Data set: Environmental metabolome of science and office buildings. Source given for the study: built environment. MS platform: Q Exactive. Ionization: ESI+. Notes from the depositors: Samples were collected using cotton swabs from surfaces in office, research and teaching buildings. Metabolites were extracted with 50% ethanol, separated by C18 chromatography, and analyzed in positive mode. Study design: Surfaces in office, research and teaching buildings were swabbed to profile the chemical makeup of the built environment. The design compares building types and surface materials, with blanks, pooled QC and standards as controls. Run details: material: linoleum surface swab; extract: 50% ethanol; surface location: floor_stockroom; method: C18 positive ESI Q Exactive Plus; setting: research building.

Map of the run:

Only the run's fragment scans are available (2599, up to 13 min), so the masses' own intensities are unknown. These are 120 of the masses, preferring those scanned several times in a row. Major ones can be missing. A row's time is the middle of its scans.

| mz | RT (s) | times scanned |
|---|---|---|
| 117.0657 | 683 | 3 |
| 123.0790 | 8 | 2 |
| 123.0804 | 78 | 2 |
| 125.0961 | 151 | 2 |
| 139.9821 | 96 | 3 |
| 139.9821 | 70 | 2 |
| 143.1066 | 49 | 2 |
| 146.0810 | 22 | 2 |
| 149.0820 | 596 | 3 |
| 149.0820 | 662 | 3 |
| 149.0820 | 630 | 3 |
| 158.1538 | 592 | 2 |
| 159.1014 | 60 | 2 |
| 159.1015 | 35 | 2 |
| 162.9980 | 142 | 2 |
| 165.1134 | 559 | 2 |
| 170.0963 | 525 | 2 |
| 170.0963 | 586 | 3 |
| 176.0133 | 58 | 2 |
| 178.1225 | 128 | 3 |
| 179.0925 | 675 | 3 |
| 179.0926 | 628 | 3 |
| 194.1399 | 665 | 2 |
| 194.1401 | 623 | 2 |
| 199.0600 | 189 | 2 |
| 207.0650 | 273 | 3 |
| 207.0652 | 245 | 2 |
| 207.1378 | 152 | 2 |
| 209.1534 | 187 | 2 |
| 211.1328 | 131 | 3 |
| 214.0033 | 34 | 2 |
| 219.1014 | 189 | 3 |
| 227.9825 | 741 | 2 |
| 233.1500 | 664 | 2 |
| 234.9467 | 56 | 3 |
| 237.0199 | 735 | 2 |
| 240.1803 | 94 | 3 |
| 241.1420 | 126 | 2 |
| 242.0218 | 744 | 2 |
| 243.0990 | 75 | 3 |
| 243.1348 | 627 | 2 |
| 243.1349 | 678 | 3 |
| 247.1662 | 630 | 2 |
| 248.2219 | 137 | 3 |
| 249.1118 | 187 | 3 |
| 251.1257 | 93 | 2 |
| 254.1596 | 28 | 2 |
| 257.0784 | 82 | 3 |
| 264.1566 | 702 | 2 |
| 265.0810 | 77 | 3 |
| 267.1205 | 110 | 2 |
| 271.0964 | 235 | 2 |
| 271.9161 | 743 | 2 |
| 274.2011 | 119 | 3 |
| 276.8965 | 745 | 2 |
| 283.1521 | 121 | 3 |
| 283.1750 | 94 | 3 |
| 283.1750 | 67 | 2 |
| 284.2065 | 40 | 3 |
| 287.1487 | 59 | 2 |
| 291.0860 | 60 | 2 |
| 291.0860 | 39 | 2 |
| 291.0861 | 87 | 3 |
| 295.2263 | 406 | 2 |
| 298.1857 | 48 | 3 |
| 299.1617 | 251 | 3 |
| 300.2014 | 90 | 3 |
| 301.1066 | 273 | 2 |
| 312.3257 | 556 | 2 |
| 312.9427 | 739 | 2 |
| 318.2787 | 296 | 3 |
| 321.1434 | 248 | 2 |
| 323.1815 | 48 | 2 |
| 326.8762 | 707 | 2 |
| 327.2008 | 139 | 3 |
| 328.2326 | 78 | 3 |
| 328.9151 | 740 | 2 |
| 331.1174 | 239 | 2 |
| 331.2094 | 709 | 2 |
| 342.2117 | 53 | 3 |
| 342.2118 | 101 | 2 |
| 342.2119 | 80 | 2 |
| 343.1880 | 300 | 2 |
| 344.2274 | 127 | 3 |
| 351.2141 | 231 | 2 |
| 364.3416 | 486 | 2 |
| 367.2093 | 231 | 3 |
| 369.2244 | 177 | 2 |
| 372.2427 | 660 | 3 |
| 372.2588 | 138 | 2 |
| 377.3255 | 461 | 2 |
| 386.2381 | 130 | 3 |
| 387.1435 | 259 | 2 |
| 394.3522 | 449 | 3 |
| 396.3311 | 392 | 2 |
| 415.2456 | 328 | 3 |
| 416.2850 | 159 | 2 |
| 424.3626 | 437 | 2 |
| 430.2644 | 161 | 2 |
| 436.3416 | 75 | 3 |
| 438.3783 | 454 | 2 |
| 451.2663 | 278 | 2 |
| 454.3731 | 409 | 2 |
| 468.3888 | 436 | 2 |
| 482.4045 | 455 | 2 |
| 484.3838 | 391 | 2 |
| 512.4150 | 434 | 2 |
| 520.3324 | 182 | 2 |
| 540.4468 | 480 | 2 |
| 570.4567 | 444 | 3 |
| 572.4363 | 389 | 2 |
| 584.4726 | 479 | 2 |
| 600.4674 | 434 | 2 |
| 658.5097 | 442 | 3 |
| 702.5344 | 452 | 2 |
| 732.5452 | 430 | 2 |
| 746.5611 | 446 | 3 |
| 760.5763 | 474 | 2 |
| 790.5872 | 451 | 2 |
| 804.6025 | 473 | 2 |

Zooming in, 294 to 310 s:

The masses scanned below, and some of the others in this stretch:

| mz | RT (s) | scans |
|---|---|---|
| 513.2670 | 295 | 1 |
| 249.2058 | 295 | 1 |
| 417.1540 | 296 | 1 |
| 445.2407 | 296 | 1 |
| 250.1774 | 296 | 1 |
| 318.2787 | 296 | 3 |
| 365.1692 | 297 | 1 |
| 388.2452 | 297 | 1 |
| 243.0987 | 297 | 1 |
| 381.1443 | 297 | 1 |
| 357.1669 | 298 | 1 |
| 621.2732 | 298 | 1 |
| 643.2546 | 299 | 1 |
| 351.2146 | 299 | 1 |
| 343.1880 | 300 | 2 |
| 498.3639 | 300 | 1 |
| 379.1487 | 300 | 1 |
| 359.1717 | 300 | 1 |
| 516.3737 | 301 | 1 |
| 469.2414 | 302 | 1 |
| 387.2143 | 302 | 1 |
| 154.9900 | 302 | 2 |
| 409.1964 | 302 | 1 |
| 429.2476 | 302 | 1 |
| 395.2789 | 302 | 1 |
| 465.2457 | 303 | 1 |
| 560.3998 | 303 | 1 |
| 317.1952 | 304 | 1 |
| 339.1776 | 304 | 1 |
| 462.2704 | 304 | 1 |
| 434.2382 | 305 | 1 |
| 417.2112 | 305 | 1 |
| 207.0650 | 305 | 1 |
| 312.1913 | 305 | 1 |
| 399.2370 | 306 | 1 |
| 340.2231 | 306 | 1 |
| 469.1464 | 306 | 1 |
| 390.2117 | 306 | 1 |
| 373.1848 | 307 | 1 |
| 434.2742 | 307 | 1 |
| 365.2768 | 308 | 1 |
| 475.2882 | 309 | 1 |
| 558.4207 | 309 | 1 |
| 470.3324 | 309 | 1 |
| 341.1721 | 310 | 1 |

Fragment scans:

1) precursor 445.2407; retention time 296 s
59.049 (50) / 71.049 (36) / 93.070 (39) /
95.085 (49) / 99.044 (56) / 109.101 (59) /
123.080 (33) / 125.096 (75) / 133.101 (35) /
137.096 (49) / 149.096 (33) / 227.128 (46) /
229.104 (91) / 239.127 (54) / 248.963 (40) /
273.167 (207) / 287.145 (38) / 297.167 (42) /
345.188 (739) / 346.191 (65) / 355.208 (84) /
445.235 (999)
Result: By mass alone: 137.096 C9H13O+, 125.096 C8H13O+, 109.101 C8H13+, 99.044 C5H7O2+, 95.085 C7H11+, 93.070 C7H9+, 59.049 C3H7O+. Tentative formulas, best first: C26H37O4S+, score 0.43; C20H38NaO9+, score 0.31.

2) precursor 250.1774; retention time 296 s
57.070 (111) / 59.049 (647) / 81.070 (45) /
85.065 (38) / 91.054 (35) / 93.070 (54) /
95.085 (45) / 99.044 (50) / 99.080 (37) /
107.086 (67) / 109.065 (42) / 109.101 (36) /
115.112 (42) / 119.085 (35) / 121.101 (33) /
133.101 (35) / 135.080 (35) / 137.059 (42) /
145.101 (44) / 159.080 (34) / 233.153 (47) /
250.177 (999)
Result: Tentatively 13-aminotridec-8-enoic acid, NCCCCC=CCCCCCCC(=O)O or a related isomer (C13H25NO2, [M+Na]+). This ion alone may not settle the call.
Assigned peaks:
250.177 precursor
145.101 C11H13+
135.080 C9H11O+
133.101 C10H13+
121.101 C9H13+
119.085 C9H11+
115.112 C7H15O+ (loss of C6H10NNaO)
109.101 C8H13+ (loss of C5H12NNaO2)
109.065 C7H9O+
107.086 C8H11+
99.080 C6H11O+ (loss of C7H14NNaO)
99.044 C5H7O2+ (loss of C8H18NNa)
95.085 C7H11+ (loss of C6H14NNaO2)
93.070 C7H9+
91.054 C7H7+
85.065 C5H9O+ (loss of C8H16NNaO)
81.070 C6H9+ (loss of C7H16NNaO2)
59.049 C3H7O+ (loss of C10H18NNaO)
57.070 C4H9+ (loss of C9H16NNaO2)

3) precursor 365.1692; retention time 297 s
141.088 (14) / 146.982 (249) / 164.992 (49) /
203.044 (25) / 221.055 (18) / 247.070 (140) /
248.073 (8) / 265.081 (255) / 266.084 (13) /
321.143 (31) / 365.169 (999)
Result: Likely bis(2-butoxyethyl) 2-hydroxyethyl phosphate, CCCCOCCOP(=O)(OCCO)OCCOCCCC (C14H31O7P, [M+Na]+).
Candidates for C14H31O7P [M+Na]+, with the chance of each:
bis(2-butoxyethyl) 2-hydroxyethyl phosphate, CCCCOCCOP(=O)(OCCO)OCCOCCCC, p=0.74
something else, p=0.26
Assigned peaks:
365.169 precursor
321.143 C12H27NaO6P+ (loss of C2H4O)
265.081 C8H19NaO6P+ (loss of C6H12O)
247.070 C8H17NaO5P+ (loss of C6H14O2)
221.055 C6H15NaO5P+ (loss of C8H16O2)
203.044 C6H13NaO4P+ (loss of C8H18O3)
164.992 C2H7NaO5P+
146.982 C2H5NaO4P+
141.088 C6H14NaO2+

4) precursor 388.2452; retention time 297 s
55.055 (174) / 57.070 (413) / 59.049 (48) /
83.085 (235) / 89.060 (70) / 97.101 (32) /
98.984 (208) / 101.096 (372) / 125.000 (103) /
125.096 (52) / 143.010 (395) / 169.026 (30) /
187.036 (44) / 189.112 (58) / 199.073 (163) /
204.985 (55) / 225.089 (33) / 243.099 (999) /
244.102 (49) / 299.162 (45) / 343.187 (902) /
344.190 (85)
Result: Likely formula C16H35O7P ([M+NH4]+, ion C16H39NO7P+).
Assigned peaks:
343.187 C14H32O7P+ (loss of C2H7N)
299.162 C12H28O6P+ (loss of C4H11NO)
243.099 C8H20O6P+ (loss of C8H19NO)
199.073 C6H16O5P+ (loss of C10H23NO2)
189.112 C9H17O4+
187.036 C4H12O6P+
143.010 C2H8O5P+
125.096 C8H13O+
125.000 C2H6O4P+
101.096 C6H13O+
98.984 H4O4P+
89.060 C4H9O2+
83.085 C6H11+
59.049 C3H7O+
57.070 C4H9+
55.055 C4H7+

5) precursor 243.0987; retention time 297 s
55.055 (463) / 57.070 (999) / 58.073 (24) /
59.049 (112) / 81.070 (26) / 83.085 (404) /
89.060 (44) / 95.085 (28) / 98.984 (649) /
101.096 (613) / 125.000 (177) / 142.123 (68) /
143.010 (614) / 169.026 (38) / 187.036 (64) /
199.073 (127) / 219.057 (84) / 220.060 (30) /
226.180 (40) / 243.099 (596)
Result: Likely 2-butoxyethyl 2-hydroxyethyl hydrogen phosphate, CCCCOCCOP(=O)(O)OCCO (C8H19O6P, [M+H]+).
Candidates for C8H19O6P [M+H]+, with the chance of each:
2-butoxyethyl 2-hydroxyethyl hydrogen phosphate, CCCCOCCOP(=O)(O)OCCO, p=0.70
2-(2-butoxyethoxy)ethyl dihydrogen phosphate, CCCCOCCOCCOP(=O)(O)O, p=0.05
something else, p=0.25
Assigned peaks:
243.099 precursor
199.073 C6H16O5P+ (loss of C2H4O)
187.036 C4H12O6P+ (loss of C4H8)
143.010 C2H8O5P+ (loss of C6H12O)
125.000 C2H6O4P+ (loss of C6H14O2)
101.096 C6H13O+ (loss of C2H7O5P)
98.984 H4O4P+ (loss of C8H16O2)
89.060 C4H9O2+ (loss of C4H11O4P)
83.085 C6H11+
59.049 C3H7O+ (loss of C5H13O5P)
57.070 C4H9+ (loss of C4H11O6P)
55.055 C4H7+

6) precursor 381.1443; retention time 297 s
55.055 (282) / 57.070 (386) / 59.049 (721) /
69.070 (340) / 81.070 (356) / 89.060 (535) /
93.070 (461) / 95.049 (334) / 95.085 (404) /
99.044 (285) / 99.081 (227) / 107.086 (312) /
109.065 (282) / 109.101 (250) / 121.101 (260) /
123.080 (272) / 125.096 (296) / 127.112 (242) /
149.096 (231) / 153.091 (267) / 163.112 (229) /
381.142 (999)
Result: Appears at about the same time as scan 3, and together they fit one molecule, C14H31O7P, as [M+Na]+ there and [M+K]+ here. Without that clue: By mass alone: 163.112 C11H15O+, 153.091 C9H13O2+, 149.096 C10H13O+, 127.112 C8H15O+, 125.096 C8H13O+, 123.080 C8H11O+, 121.101 C9H13+, 109.101 C8H13+, 109.065 C7H9O+, 107.086 C8H11+, 99.081 C6H11O+, 99.044 C5H7O2+, 95.085 C7H11+, 95.049 C6H7O+, 93.070 C7H9+, 89.060 C4H9O2+, 81.070 C6H9+, 69.070 C5H9+, 59.049 C3H7O+, 57.070 C4H9+, 55.055 C4H7+. Often a marker: 89.060 (polyethylene glycol unit); isomers are possible. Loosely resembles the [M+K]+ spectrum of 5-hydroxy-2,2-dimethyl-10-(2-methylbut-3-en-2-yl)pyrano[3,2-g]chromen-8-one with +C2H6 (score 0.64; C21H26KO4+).

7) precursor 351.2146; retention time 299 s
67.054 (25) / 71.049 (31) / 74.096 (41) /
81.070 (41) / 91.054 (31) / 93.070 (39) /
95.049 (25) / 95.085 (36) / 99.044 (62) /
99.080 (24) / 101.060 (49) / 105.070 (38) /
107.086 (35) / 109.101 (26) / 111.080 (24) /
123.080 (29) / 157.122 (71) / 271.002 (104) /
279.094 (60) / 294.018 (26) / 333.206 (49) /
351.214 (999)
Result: By mass alone: 157.122 C9H17O2+, 123.080 C8H11O+, 111.080 C7H11O+, 109.101 C8H13+, 107.086 C8H11+, 105.070 C8H9+, 101.060 C5H9O2+, 99.080 C6H11O+, 99.044 C5H7O2+, 95.085 C7H11+, 95.049 C6H7O+, 93.070 C7H9+, 91.054 C7H7+, 81.070 C6H9+, 74.096 C4H12N+, 71.049 C4H7O+, 67.054 C5H7+. Often a marker: 91.054 (benzyl or tropylium); isomers are possible.

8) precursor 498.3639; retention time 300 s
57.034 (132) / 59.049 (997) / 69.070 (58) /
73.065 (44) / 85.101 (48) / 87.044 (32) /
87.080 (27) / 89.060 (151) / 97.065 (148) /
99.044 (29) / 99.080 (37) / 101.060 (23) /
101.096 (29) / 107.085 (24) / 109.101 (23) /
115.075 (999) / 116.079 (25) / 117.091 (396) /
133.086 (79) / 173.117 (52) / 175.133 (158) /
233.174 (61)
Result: Likely formula C24H48O9 ([M+NH4]+, ion C24H52NO9+). Likely class: Organooxygen compounds.
Assigned peaks:
233.174 C12H25O4+
175.133 C9H19O3+
173.117 C9H17O3+
133.086 C6H13O3+
117.091 C6H13O2+
115.075 C6H11O2+
97.065 C6H9O+
89.060 C4H9O2+
85.101 C6H13+
73.065 C4H9O+
69.070 C5H9+
59.049 C3H7O+
57.034 C3H5O+

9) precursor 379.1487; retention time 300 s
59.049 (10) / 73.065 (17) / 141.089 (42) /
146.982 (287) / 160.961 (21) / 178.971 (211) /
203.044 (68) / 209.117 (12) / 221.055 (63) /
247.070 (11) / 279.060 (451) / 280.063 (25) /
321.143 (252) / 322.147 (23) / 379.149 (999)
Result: Likely formula C14H29O8P ([M+Na]+, ion C14H29NaO8P+).
Candidates for C14H29O8P [M+Na]+, with the chance of each:
CCCCOCCOP(=O)(OCCOCCCC)OCC(=O)O (in silico), p=0.15
2-bis(hexylperoxy)phosphoryloxyacetic acid, CCCCCCOOP(=O)(OCC(=O)O)OOCCCCCC, p=0.03
something else, p=0.82
Assigned peaks:
379.149 precursor
321.143 C12H27NaO6P+ (loss of C2H2O2)
279.060 C8H17NaO7P+ (loss of C6H12O)
221.055 C6H15NaO5P+ (loss of C8H14O3)
203.044 C6H13NaO4P+ (loss of C8H16O4)
178.971 C2H5NaO6P+
160.961 C2H3NaO5P+
146.982 C2H5NaO4P+
141.089 C6H14NaO2+

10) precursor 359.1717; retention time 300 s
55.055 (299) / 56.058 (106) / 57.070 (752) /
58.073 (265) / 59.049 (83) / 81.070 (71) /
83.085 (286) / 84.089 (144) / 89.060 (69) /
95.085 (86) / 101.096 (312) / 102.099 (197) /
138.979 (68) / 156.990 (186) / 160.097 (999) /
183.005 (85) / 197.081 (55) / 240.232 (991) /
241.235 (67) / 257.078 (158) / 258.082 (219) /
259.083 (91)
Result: By mass alone: 160.097 C7H14NO3+, 101.096 C6H13O+, 95.085 C7H11+, 89.060 C4H9O2+, 83.085 C6H11+, 81.070 C6H9+, 59.049 C3H7O+, 57.070 C4H9+, 55.055 C4H7+.

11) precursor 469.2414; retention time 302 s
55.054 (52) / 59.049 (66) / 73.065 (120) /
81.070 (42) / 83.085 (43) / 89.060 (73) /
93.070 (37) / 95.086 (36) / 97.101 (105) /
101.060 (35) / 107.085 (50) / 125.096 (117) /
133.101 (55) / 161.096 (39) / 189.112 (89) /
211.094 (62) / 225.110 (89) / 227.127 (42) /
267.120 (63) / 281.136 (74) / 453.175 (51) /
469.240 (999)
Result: Tentative composition C22H38NaO9+.
Assigned peaks:
469.240 precursor
281.136 C13H22NaO5+ (loss of C9H16O4)
267.120 C12H20NaO5+
227.127 C12H19O4+
225.110 C10H18NaO4+
211.094 C9H16NaO4+
189.112 C9H17O4+
161.096 C11H13O+
133.101 C10H13+
125.096 C8H13O+
107.085 C8H11+
101.060 C5H9O2+
97.101 C7H13+
95.086 C7H11+
93.070 C7H9+
89.060 C4H9O2+
83.085 C6H11+
81.070 C6H9+
73.065 C4H9O+
59.049 C3H7O+
55.054 C4H7+

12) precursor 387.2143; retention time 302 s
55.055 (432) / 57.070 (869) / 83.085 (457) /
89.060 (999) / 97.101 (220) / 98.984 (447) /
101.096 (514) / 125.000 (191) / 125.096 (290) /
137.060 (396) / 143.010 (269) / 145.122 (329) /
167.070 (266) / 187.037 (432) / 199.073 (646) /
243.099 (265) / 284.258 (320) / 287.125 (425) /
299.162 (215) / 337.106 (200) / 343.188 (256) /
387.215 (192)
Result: Tentative composition C16H36O8P+.
Candidates for C16H35O8P [M+H]+, with the chance of each:
bis[2-(2-butoxyethoxy)ethyl] hydrogen phosphate, CCCCOCCOCCOP(=O)(O)OCCOCCOCCCC, p=0.34
CCCCOCCOP(=O)(OCCOCCO)OCCOCCCC (in silico), p=0.04
something else, p=0.62
Assigned peaks:
387.215 precursor
343.188 C14H32O7P+ (loss of C2H4O)
299.162 C12H28O6P+ (loss of C4H8O2)
287.125 C10H24O7P+ (loss of C6H12O)
243.099 C8H20O6P+ (loss of C8H16O2)
199.073 C6H16O5P+ (loss of C10H20O3)
187.037 C4H12O6P+
167.070 C9H11O3+
145.122 C8H17O2+
143.010 C2H8O5P+
137.060 C8H9O2+
125.096 C8H13O+
125.000 C2H6O4P+
101.096 C6H13O+
98.984 H4O4P+
97.101 C7H13+
89.060 C4H9O2+
83.085 C6H11+
57.070 C4H9+
55.055 C4H7+

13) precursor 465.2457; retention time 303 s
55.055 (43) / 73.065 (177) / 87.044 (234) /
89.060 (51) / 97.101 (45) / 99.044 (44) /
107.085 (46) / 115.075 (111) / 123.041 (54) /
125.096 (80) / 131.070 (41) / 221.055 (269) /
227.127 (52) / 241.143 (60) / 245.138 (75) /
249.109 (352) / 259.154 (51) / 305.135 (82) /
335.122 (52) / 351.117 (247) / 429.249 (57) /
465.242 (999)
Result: By mass alone: 131.070 C6H11O3+, 125.096 C8H13O+, 115.075 C6H11O2+, 107.085 C8H11+, 99.044 C5H7O2+, 97.101 C7H13+, 89.060 C4H9O2+, 87.044 C4H7O2+, 73.065 C4H9O+, 55.055 C4H7+.

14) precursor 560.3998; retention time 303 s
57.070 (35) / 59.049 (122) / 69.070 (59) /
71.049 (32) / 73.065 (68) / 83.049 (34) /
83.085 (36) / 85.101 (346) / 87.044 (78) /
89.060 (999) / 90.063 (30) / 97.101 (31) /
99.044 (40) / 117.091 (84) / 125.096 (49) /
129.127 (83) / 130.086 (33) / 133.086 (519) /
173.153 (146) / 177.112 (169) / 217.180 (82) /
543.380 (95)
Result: [M+NH4]+ of C26H54O11; best candidate, uncertain: CCCCCCOCCOCCOCCOCCOCCOCCOCCOCCOCCOCCO.
Candidates for C26H54O11 [M+NH4]+, with the chance of each:
CCCCCCOCCOCCOCCOCCOCCOCCOCCOCCOCCOCCO, p=0.50
CCC(C)CCOCCOCCOCCOCCOCCOCCOCCOCCOCCOCCO (in silico), p=0.03
something else, p=0.47
Assigned peaks:
217.180 C12H25O3+
177.112 C8H17O4+
173.153 C10H21O2+
133.086 C6H13O3+
129.127 C8H17O+
125.096 C8H13O+
117.091 C6H13O2+
89.060 C4H9O2+
87.044 C4H7O2+
85.101 C6H13+
73.065 C4H9O+
69.070 C5H9+
59.049 C3H7O+

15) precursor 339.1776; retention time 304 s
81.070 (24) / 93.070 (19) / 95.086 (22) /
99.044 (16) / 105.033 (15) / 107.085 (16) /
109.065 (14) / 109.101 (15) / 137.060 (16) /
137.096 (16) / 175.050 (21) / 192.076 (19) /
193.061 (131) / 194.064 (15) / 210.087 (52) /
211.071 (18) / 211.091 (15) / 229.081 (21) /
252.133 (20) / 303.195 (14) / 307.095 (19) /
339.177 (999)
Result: Tentative composition C16H28NaO6+. This ion alone may not settle the call.

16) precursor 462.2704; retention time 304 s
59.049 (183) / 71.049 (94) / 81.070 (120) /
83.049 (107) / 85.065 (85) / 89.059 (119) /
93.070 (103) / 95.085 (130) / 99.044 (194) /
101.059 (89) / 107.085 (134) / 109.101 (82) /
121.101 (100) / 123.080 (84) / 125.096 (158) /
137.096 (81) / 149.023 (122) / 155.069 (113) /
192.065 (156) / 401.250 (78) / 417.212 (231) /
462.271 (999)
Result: Tentative composition C22H40NO9+.
Assigned peaks:
462.271 precursor
417.212 C20H33O9+ (loss of C2H7N)
192.065 C10H10NO3+
155.069 C8H11O3+
149.023 C8H5O3+
137.096 C9H13O+
125.096 C8H13O+
123.080 C8H11O+
121.101 C9H13+
109.101 C8H13+
107.085 C8H11+
101.059 C5H9O2+
99.044 C5H7O2+
95.085 C7H11+
93.070 C7H9+
89.059 C4H9O2+
85.065 C5H9O+
83.049 C5H7O+
81.070 C6H9+
71.049 C4H7O+
59.049 C3H7O+

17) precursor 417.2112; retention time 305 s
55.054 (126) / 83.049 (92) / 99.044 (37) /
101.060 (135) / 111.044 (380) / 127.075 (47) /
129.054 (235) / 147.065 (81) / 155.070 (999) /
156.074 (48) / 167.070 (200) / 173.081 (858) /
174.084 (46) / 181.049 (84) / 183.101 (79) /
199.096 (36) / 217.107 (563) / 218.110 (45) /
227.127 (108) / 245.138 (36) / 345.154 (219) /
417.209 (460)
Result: Likely formula C20H32O9 ([M+H]+, ion C20H33O9+).
Candidates for C20H32O9 [M+H]+, with the chance of each:
O=C1CCCCC(=O)OCCOCCOC(=O)CCCCC(=O)OCCCCO1 (in silico), p=0.12
CC1CCOC(=O)CCCCC(=O)OCCOCCOC(=O)CCCCC(=O)O1 (in silico), p=0.03
something else, p=0.85
Assigned peaks:
417.209 precursor
345.154 C16H25O8+ (loss of C4H8O)
227.127 C12H19O4+ (loss of C8H14O5)
217.107 C10H17O5+
183.101 C10H15O3+
181.049 C9H9O4+
173.081 C8H13O4+
167.070 C9H11O3+
155.070 C8H11O3+
147.065 C6H11O4+
129.054 C6H9O3+
127.075 C7H11O2+
111.044 C6H7O2+
101.060 C5H9O2+
83.049 C5H7O+
55.054 C4H7+

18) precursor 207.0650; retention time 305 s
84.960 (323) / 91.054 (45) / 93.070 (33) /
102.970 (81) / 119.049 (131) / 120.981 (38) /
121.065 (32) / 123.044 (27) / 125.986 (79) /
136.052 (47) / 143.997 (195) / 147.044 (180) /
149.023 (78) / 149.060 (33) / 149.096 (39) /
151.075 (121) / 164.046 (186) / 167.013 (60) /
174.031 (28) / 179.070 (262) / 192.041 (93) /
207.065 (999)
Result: Tentative composition C11H11O4+.
Assigned peaks:
207.065 precursor
192.041 C10H8O4+•
179.070 C10H11O3+ (loss of CO)
164.046 C9H8O3+•
151.075 C9H11O2+ (loss of C2O2)
149.060 C9H9O2+ (loss of C2H2O2)
149.023 C8H5O3+ (loss of C3H6O)
147.044 C9H7O2+ (loss of C2H4O2)
136.052 C8H8O2+•
123.044 C7H7O2+ (loss of C4H4O2)
121.065 C8H9O+ (loss of C3H2O3)
119.049 C8H7O+ (loss of C3H4O3)
93.070 C7H9+ (loss of C4H2O4)
91.054 C7H7+ (loss of C4H4O4)

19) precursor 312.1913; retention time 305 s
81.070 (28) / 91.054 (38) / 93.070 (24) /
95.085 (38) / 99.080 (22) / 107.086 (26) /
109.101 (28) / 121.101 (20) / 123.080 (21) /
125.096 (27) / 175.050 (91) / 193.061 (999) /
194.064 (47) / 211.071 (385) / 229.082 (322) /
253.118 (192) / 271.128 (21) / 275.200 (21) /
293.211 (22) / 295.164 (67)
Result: Tentative composition C15H26N3O4+. Much of the strong signal is not assigned to this ion.

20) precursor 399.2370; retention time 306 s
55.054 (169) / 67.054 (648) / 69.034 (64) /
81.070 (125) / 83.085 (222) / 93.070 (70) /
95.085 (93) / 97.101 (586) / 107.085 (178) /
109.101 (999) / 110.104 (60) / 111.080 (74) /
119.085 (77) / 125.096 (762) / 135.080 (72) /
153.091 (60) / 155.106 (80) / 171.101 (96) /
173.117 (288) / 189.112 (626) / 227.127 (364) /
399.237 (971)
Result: Likely formula C21H34O7 ([M+H]+, ion C21H35O7+). This scan alone may not settle the call.
Assigned peaks:
399.237 precursor
227.127 C12H19O4+ (loss of C9H16O3)
189.112 C9H17O4+
173.117 C9H17O3+
171.101 C9H15O3+
155.106 C9H15O2+
153.091 C9H13O2+
135.080 C9H11O+
125.096 C8H13O+
119.085 C9H11+
111.080 C7H11O+
109.101 C8H13+
107.085 C8H11+
97.101 C7H13+
95.085 C7H11+
93.070 C7H9+
83.085 C6H11+
81.070 C6H9+
69.034 C4H5O+
67.054 C5H7+
55.054 C4H7+

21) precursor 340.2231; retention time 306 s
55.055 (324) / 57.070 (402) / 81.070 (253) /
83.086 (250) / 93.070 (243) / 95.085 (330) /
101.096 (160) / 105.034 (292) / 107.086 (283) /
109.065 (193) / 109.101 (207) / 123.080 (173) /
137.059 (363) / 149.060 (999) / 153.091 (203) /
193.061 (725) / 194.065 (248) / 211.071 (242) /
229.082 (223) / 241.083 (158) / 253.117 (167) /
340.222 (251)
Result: By mass alone: 123.080 C8H11O+, 109.101 C8H13+, 109.065 C7H9O+, 107.086 C8H11+, 101.096 C6H13O+, 95.085 C7H11+, 93.070 C7H9+, 83.086 C6H11+, 81.070 C6H9+, 57.070 C4H9+, 55.055 C4H7+.

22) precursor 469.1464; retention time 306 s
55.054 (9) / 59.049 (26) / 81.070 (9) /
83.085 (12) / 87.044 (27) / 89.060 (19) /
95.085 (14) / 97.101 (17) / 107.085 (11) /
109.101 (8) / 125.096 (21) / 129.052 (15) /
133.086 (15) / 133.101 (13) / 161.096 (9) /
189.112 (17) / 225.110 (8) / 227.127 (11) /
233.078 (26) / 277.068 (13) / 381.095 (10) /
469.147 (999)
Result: Likely formula C23H26O9 ([M+Na]+, ion C23H26NaO9+). This scan alone may not settle the call.
Assigned peaks:
469.147 precursor
381.095 C19H18NaO7+ (loss of C4H8O2)
277.068 C12H14NaO6+ (loss of C11H12O3)
233.078 C11H14NaO4+
227.127 C12H19O4+
225.110 C10H18NaO4+
189.112 C9H17O4+
161.096 C11H13O+
133.101 C10H13+
133.086 C6H13O3+
129.052 C4H10NaO3+
125.096 C8H13O+
109.101 C8H13+
107.085 C8H11+
97.101 C7H13+
95.085 C7H11+
89.060 C4H9O2+
87.044 C4H7O2+
83.085 C6H11+
81.070 C6H9+
59.049 C3H7O+
55.054 C4H7+

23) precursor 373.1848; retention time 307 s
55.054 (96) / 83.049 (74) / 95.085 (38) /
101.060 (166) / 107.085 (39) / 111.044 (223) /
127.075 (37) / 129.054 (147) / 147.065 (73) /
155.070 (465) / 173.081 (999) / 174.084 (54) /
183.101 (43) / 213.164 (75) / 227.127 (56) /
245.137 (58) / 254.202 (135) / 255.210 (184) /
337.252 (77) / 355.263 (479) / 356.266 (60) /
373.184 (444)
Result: Likely formula C18H28O8 ([M+H]+, ion C18H29O8+). This scan alone may not settle the call.
Candidates for C18H28O8 [M+H]+, with the chance of each:
O=C1CCCCC(=O)OCCOC(=O)CCCCC(=O)OCCCCO1 (in silico), p=0.10
something else, p=0.90
Assigned peaks:
373.184 precursor
245.137 C12H21O5+ (loss of C6H8O3)
213.164 C16H21+
183.101 C10H15O3+ (loss of C8H14O5)
173.081 C8H13O4+
155.070 C8H11O3+
147.065 C6H11O4+
129.054 C6H9O3+
111.044 C6H7O2+
101.060 C5H9O2+
83.049 C5H7O+
55.054 C4H7+

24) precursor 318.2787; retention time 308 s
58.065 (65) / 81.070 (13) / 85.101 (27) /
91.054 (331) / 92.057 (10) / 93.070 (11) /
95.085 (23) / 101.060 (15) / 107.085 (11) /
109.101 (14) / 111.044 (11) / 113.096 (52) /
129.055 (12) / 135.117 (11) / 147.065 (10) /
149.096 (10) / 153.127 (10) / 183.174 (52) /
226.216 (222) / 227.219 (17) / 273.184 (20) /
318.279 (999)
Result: Likely formula C21H36NO ([M]+, ion C21H36NO+). Likely class: Benzene and substituted derivatives.
Candidates for C21H36NO [M]+, with the chance of each:
CCCCCCC(=O)CCCCC[N+](C)(C)Cc1ccccc1 (in silico), p=0.18
something else, p=0.82
Assigned peaks:
318.279 precursor
226.216 C14H28NO+ (loss of C7H8)
183.174 C12H23O+ (loss of C9H13N)
113.096 C7H13O+
109.101 C8H13+
95.085 C7H11+
91.054 C7H7+
85.101 C6H13+
58.065 C3H8N+

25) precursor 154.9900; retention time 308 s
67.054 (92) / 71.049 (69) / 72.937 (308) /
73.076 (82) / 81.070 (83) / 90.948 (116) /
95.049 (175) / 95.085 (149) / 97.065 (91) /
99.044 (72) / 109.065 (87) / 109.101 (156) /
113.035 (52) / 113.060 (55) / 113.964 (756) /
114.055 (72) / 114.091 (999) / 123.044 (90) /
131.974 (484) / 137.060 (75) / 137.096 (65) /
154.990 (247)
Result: Probably not a sample metabolite as such: iron adduct ion, FeC4H7N2O+. This scan alone may not settle the call.

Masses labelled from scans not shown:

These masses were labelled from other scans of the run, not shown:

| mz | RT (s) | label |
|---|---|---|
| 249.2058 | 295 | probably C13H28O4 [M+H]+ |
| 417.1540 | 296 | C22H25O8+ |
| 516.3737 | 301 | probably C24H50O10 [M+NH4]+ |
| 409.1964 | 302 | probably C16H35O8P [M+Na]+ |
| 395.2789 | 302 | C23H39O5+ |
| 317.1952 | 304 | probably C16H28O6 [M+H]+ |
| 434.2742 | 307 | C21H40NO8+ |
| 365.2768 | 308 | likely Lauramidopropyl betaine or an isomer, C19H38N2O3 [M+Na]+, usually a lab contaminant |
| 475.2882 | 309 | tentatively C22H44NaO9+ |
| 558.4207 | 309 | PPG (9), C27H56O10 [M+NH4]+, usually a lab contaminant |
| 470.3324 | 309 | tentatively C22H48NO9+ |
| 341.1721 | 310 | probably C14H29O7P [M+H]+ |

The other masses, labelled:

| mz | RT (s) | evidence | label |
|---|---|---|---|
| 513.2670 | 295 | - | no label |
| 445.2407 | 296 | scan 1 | no label |
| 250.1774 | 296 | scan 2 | tentatively 13-aminotridec-8-enoic acid or an isomer, C13H25NO2 [M+Na]+ |
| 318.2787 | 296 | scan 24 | probably C21H36NO [M]+ |
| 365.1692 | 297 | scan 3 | likely bis(2-butoxyethyl) 2-hydroxyethyl phosphate, C14H31O7P [M+Na]+, usually a lab contaminant |
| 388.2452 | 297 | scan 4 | probably C16H35O7P [M+NH4]+ |
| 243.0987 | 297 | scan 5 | likely 2-butoxyethyl 2-hydroxyethyl hydrogen phosphate, C8H19O6P [M+H]+, usually a lab contaminant |
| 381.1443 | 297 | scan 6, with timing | probably [M+K]+ of the molecule that gives 365.1692 (likely bis(2-butoxyethyl) 2-hydroxyethyl phosphate), usually a lab contaminant |
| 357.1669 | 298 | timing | probably [M+H]+ of the molecule that gives 379.1487 (C14H29O8P) |
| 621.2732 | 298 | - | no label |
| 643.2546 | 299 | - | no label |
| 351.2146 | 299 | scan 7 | no label |
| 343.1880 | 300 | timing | probably [M+H]+ of the molecule that gives 365.1692 (likely bis(2-butoxyethyl) 2-hydroxyethyl phosphate), usually a lab contaminant |
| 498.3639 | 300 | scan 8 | probably C24H48O9 [M+NH4]+ |
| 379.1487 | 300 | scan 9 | probably C14H29O8P [M+Na]+ |
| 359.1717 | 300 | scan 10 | no label |
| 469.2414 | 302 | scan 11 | tentatively C22H38NaO9+ |
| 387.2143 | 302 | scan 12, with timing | probably [M+H]+ of the molecule that gives 409.1964 (C16H35O8P) |
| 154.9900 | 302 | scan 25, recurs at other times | probably an iron adduct ion (perhaps background, or a peak's tail) |
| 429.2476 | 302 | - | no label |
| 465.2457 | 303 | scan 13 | no label |
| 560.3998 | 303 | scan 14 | tentatively CCCCCCOCCOCCOCCOCCOCCOCCOCCOCCOCCOCCO, C26H54O11 [M+NH4]+, usually a lab contaminant |
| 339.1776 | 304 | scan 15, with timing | probably [M+Na]+ of the molecule that gives 317.1952 (C16H28O6) |
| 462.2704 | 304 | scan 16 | tentatively C22H40NO9+ |
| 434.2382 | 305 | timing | probably [M+NH4]+ of the molecule that gives 417.2112 (C20H32O9) |
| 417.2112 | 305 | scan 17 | probably C20H32O9 [M+H]+ |
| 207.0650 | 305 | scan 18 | tentatively C11H11O4+ |
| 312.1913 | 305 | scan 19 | tentatively C15H26N3O4+ (the spectrum may be mixed) |
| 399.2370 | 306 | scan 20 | probably C21H34O7 [M+H]+ |
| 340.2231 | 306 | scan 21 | no label |
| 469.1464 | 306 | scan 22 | probably C23H26O9 [M+Na]+ |
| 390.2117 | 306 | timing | probably [M+NH4]+ of the molecule that gives 373.1848 (C18H28O8) |
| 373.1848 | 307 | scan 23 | probably C18H28O8 [M+H]+ |

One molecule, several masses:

- At 297 s, 3 masses probably come from one molecule, likely bis(2-butoxyethyl) 2-hydroxyethyl phosphate (C14H31O7P), usually a lab contaminant: 365.1692 [M+Na]+, 343.1880 [M+H]+ and 381.1443 [M+K]+.
- At 300 s, 2 masses probably come from one molecule, C14H29O8P: 379.1487 [M+Na]+ and 357.1669 [M+H]+.
- At 302 s, 2 masses probably come from one molecule, C16H35O8P: 409.1964 [M+Na]+ and 387.2143 [M+H]+.
- At 304 s, 2 masses probably come from one molecule, C16H28O6: 317.1952 [M+H]+ and 339.1776 [M+Na]+.
- At 305 s, 2 masses probably come from one molecule, C20H32O9: 417.2112 [M+H]+ and 434.2382 [M+NH4]+.
- At 307 s, 2 masses probably come from one molecule, C18H28O8: 373.1848 [M+H]+ and 390.2117 [M+NH4]+.